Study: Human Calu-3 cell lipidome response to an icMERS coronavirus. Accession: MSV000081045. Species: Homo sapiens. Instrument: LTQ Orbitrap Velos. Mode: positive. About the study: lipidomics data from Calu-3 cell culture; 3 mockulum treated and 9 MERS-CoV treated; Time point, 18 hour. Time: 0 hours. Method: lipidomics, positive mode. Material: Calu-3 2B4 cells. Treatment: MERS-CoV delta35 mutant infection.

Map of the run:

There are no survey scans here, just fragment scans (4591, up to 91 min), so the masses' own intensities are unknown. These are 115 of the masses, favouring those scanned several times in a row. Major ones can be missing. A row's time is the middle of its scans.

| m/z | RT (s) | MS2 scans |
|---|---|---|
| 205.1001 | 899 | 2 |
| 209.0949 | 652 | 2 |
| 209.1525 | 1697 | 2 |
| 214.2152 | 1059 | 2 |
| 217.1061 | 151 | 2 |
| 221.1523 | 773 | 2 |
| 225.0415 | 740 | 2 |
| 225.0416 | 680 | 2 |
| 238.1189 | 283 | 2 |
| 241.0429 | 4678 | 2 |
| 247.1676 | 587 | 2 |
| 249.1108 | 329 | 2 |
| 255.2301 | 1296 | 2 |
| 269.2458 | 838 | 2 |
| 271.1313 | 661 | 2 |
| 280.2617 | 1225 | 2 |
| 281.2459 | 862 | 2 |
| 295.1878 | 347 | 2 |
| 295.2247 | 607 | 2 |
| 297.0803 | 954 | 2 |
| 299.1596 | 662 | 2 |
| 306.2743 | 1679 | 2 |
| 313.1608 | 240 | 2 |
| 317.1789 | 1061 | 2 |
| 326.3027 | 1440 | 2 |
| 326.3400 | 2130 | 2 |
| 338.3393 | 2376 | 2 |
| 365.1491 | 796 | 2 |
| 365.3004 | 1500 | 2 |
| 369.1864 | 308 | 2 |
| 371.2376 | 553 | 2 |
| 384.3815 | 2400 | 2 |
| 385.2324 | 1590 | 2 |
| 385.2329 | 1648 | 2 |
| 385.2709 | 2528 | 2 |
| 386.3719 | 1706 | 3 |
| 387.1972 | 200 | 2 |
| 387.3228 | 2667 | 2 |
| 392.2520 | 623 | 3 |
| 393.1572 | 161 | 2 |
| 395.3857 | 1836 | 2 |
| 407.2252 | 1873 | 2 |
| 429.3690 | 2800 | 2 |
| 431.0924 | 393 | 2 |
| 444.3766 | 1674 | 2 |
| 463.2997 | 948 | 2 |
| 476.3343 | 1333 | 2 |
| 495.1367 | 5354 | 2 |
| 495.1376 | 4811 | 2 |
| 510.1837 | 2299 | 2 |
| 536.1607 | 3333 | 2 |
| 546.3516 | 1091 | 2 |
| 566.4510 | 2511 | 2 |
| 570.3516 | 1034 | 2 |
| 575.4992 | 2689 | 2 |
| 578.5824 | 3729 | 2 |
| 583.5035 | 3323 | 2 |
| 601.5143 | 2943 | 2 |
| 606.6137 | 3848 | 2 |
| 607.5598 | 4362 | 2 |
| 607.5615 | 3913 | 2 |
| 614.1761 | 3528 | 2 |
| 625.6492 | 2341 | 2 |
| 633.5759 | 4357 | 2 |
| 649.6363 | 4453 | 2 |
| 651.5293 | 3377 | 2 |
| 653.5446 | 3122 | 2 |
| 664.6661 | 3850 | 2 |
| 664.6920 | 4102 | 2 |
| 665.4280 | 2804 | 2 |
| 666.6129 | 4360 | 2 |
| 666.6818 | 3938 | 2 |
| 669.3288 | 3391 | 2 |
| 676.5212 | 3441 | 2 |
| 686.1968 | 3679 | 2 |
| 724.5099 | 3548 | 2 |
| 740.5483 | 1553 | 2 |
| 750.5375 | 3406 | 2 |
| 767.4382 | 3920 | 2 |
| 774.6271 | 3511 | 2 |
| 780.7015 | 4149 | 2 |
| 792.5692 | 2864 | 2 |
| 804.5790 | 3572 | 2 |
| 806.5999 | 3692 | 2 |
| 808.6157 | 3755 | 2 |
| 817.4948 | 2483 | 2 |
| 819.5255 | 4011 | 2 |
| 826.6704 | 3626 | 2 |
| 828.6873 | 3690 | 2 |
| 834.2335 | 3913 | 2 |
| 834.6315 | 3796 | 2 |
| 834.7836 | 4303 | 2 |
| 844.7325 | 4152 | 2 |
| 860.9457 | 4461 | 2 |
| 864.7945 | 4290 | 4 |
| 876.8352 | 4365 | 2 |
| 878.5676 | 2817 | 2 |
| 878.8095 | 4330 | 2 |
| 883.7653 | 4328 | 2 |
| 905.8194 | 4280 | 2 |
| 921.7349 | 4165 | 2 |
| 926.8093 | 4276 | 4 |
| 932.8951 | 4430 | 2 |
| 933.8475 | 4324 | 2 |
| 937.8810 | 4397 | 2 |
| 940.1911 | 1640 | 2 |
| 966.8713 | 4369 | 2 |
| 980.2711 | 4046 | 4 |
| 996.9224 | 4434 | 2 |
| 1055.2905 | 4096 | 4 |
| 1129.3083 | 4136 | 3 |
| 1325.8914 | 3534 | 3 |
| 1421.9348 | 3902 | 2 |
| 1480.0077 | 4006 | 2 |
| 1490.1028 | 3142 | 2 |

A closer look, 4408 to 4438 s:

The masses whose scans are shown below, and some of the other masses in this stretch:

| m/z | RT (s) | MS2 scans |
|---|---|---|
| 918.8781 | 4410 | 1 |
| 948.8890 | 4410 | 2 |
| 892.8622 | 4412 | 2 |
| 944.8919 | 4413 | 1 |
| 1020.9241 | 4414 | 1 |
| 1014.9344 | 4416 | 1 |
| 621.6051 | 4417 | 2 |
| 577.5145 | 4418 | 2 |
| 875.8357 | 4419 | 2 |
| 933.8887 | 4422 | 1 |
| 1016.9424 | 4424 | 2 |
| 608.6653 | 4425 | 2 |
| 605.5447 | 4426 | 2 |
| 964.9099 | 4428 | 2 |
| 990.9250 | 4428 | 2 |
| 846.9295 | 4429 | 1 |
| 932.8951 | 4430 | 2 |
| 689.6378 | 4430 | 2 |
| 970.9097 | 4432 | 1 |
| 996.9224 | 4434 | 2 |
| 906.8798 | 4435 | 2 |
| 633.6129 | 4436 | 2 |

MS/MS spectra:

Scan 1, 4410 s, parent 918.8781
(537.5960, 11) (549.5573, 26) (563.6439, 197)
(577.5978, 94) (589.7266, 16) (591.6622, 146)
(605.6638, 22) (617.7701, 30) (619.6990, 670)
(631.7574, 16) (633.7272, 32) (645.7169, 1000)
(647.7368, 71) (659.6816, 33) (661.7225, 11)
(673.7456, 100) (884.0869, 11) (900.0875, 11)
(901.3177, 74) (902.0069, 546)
Tentative composition C59H116NO5+. A better scan would help confirm this.

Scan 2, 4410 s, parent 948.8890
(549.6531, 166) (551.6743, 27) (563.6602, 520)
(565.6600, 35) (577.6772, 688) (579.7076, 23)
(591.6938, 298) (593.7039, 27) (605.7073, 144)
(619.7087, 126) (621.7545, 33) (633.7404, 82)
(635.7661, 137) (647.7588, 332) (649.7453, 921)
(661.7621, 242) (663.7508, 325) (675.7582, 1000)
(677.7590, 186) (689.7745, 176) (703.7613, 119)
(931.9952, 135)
Tentative composition C60H118NO6+. A better scan would help confirm this.

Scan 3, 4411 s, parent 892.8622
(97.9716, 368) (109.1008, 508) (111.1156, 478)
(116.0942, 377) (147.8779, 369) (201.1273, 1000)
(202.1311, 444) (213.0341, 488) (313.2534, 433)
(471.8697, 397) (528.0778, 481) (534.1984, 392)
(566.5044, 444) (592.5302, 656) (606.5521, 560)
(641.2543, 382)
Tentative composition C57H114NO5+.

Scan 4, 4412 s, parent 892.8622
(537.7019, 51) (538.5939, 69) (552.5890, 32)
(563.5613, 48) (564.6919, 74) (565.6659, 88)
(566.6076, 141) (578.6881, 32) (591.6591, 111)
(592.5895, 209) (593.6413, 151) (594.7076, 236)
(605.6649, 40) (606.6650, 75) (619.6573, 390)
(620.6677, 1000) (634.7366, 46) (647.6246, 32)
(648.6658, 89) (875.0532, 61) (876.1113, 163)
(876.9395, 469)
Tentative composition C57H114NO5+.

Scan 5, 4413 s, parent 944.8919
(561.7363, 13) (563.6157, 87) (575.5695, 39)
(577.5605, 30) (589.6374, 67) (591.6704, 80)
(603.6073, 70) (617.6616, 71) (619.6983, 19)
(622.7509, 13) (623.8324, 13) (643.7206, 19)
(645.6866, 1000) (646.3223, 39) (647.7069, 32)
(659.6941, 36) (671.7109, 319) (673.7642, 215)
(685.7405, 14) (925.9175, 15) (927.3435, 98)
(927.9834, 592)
Tentative composition C61H118NO5+. A better scan would help confirm this.

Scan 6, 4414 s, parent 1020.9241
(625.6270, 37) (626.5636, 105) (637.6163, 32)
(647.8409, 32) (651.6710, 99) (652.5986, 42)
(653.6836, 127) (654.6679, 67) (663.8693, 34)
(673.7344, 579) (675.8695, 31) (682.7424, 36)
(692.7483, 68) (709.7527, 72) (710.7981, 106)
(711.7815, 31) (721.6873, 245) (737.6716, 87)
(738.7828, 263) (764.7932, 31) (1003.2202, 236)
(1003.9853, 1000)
Tentative composition C67H122NO5+. A better scan would help confirm this.

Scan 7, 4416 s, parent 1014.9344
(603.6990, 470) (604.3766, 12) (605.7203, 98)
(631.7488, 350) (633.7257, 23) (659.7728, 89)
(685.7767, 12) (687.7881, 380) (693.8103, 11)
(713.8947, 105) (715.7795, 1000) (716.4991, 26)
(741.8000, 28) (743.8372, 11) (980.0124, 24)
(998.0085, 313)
Tentative composition C65H124NO6+. A better scan would help confirm this.

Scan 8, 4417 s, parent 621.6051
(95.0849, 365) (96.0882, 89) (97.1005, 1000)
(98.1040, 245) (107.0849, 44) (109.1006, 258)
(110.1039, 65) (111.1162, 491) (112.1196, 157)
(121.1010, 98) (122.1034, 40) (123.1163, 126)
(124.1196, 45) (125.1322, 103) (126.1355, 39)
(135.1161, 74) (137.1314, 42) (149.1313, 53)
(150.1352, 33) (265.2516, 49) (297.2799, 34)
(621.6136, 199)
Low-mass fragments fit 149.1313 C11H17+, 135.1161 C10H15+, 125.1322 C9H17+, 123.1163 C9H15+, 121.1010 C9H13+, 111.1162 C8H15+, 109.1006 C8H13+, 97.1005 C7H13+, 95.0849 C7H11+. Tentative formulas, best first: C43H77N2+ 0.20.

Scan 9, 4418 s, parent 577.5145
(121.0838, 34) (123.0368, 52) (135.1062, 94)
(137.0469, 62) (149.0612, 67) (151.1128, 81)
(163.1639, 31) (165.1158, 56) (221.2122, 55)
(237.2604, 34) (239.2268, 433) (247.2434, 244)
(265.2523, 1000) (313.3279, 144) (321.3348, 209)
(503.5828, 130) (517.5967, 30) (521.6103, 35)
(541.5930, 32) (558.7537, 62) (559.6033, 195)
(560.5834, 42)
Ion formula C37H69O4+; adduct and structure open.

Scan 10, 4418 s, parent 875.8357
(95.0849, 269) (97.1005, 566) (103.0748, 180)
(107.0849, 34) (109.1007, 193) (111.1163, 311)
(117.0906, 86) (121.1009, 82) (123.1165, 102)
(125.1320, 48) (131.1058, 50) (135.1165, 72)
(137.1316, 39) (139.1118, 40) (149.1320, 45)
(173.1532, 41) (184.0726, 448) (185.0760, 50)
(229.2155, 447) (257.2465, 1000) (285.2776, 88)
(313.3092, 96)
Low-mass fragments fit 135.1165 C10H15+, 123.1165 C9H15+, 121.1009 C9H13+, 117.0906 C6H13O2+, 111.1163 C8H15+, 109.1007 C8H13+, 103.0748 C5H11O2+, 97.1005 C7H13+, 95.0849 C7H11+.

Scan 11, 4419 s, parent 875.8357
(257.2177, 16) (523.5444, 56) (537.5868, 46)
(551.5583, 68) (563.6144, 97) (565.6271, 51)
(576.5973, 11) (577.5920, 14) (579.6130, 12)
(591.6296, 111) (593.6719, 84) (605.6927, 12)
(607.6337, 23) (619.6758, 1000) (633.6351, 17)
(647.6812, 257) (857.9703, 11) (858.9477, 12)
C57H111O5+; most likely C57H110O5 as [M+H]+. No structure assigned. A better scan would help confirm this. (p = 0.87).
Annotated peaks: 523.5444 C35H71O2+ | 565.6271 C39H81O+ | 619.6758 C43H87O+

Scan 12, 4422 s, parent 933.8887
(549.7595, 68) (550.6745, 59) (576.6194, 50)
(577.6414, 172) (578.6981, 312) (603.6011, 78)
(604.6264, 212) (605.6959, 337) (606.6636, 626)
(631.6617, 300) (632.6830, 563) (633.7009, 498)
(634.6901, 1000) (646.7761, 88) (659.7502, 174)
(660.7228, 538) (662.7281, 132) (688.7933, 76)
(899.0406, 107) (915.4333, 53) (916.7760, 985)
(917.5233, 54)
Tentative composition C59H117N2O5+. A better scan would help confirm this. (p = 0.75).
Annotated peaks: 605.6959 C43H89+ | 633.7009 C43H89N2+

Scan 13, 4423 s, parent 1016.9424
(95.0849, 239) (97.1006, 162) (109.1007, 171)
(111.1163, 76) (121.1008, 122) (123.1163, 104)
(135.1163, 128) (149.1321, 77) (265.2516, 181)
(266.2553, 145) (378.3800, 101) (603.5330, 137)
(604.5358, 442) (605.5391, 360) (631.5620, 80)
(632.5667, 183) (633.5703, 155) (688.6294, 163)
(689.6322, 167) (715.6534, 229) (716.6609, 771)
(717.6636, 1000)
Tentative composition C65H124NO6+. What was isolated is the M+2 isotope of that ion.

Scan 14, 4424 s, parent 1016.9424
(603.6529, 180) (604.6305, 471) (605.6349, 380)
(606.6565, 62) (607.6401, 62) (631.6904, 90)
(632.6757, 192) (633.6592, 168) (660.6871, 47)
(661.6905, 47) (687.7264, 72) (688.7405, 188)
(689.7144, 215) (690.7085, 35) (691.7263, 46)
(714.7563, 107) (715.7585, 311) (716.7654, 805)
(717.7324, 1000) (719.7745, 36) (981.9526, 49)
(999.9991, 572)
Tentative composition C65H124NO6+. What was isolated is the M+2 isotope of that ion.

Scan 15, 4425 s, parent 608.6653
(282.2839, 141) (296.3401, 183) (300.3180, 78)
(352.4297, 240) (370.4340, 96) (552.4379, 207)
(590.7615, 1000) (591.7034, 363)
Reads as inorganic or metal-containing ion. (p = 0.80)

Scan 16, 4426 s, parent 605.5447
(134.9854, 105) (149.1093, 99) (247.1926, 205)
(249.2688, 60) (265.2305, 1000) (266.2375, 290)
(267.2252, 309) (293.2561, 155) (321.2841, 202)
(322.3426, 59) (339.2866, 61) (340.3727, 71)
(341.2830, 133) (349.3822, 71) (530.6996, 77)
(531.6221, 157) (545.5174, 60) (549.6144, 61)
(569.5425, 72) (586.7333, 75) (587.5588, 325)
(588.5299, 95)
Ion formula C39H73O4+; adduct and structure open. A better scan would help confirm this.

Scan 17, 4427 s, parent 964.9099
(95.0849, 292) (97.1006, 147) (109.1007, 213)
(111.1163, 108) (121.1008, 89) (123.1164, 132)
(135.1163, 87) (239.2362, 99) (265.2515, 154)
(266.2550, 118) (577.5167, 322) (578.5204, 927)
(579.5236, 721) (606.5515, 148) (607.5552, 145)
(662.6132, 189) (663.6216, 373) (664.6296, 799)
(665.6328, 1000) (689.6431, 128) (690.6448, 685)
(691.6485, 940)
Tentative composition C61H120NO6+. What was isolated is the M+2 isotope of that ion.

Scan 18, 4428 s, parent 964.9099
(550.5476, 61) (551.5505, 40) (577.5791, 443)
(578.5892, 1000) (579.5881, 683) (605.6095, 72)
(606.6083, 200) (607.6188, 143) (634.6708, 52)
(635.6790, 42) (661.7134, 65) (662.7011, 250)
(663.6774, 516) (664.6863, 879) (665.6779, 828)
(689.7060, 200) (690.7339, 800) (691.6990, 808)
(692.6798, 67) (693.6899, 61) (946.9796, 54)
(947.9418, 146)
Tentative composition C61H120NO6+. What was isolated is the M+2 isotope of that ion.

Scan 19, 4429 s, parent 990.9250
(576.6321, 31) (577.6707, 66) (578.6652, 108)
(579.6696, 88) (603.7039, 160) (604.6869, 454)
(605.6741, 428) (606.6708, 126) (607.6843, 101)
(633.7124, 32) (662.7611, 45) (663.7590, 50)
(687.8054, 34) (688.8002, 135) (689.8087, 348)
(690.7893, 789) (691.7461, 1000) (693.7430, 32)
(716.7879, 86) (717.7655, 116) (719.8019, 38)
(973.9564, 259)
Tentative composition C63H122NO6+. What was isolated is the M+2 isotope of that ion.

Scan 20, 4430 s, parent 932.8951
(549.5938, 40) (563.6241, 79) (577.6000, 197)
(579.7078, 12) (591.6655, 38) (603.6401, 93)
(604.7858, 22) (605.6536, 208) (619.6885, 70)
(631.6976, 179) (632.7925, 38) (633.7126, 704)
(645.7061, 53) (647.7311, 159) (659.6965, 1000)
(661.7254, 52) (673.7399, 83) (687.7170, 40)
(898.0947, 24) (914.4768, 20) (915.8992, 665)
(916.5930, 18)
Tentative composition C60H118NO5+. A better scan would help confirm this.

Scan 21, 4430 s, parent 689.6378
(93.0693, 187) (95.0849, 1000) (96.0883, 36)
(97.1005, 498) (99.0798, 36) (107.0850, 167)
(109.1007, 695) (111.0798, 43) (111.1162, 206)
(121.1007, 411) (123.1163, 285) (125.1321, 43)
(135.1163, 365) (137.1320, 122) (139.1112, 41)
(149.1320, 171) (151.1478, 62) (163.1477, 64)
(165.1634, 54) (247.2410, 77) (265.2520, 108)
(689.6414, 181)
Tentative composition C45H85O4+.
Annotated peaks: 93.0693 C7H9+ | 95.0849 C7H11+ | 97.1005 C7H13+ | 107.0850 C8H11+ | 109.1007 C8H13+ | 111.0798 C7H11O+ | 111.1162 C8H15+ | 121.1007 C9H13+ | 123.1163 C9H15+ | 125.1321 C9H17+ | 135.1163 C10H15+ | 137.1320 C10H17+ | 139.1112 C9H15O+ | 149.1320 C11H17+ | 151.1478 C11H19+ | 163.1477 C12H19+ | 165.1634 C12H21+ | 247.2410 C18H31+ | 265.2520 C18H33O+ | 689.6414 C45H85O4+ precursor

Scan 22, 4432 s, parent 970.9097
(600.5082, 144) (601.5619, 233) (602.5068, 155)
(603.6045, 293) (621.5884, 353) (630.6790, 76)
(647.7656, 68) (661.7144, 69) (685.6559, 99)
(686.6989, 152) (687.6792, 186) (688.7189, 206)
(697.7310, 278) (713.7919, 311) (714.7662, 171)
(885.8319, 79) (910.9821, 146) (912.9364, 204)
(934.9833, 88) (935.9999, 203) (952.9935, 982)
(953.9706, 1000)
Tentative composition C63H120NO5+. A better scan would help confirm this.

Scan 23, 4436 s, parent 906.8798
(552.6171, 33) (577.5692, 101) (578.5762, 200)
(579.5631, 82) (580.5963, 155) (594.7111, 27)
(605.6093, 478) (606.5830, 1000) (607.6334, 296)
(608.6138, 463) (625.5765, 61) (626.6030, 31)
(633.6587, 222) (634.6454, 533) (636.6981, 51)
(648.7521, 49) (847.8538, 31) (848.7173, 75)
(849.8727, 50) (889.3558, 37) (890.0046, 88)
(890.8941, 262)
Tentative composition C58H116NO5+.

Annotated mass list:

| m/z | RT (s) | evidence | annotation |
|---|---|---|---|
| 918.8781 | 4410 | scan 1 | tentatively C59H116NO5+ |
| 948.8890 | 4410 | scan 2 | tentatively C60H118NO6+ |
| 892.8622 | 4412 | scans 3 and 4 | tentatively C57H114NO5+ |
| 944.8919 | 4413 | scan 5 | tentatively C61H118NO5+ |
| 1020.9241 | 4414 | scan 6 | tentatively C67H122NO5+ |
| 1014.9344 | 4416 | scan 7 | tentatively C65H124NO6+ |
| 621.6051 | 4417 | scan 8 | no label |
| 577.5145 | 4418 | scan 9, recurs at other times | probably C37H69O4+ (perhaps background, or a peak's tail) |
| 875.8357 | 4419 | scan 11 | probably C57H110O5 [M+H]+ |
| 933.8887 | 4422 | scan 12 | tentatively C59H117N2O5+ |
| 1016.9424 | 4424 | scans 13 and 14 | perhaps an isotope peak of C65H124NO6+ |
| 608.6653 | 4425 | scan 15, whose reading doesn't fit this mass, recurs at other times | no label (perhaps background, or a peak's tail) |
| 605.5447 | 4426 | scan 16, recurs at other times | probably C39H73O4+ (perhaps background, or a peak's tail) |
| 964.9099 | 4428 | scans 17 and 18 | perhaps an isotope peak of C61H120NO6+ |
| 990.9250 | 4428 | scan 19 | perhaps an isotope peak of C63H122NO6+ |
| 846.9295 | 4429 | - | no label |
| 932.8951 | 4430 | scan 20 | tentatively C60H118NO5+ |
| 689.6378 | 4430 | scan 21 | tentatively C45H85O4+ |
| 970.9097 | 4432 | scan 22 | tentatively C63H120NO5+ |
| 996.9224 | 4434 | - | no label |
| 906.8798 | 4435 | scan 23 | tentatively C58H116NO5+ |
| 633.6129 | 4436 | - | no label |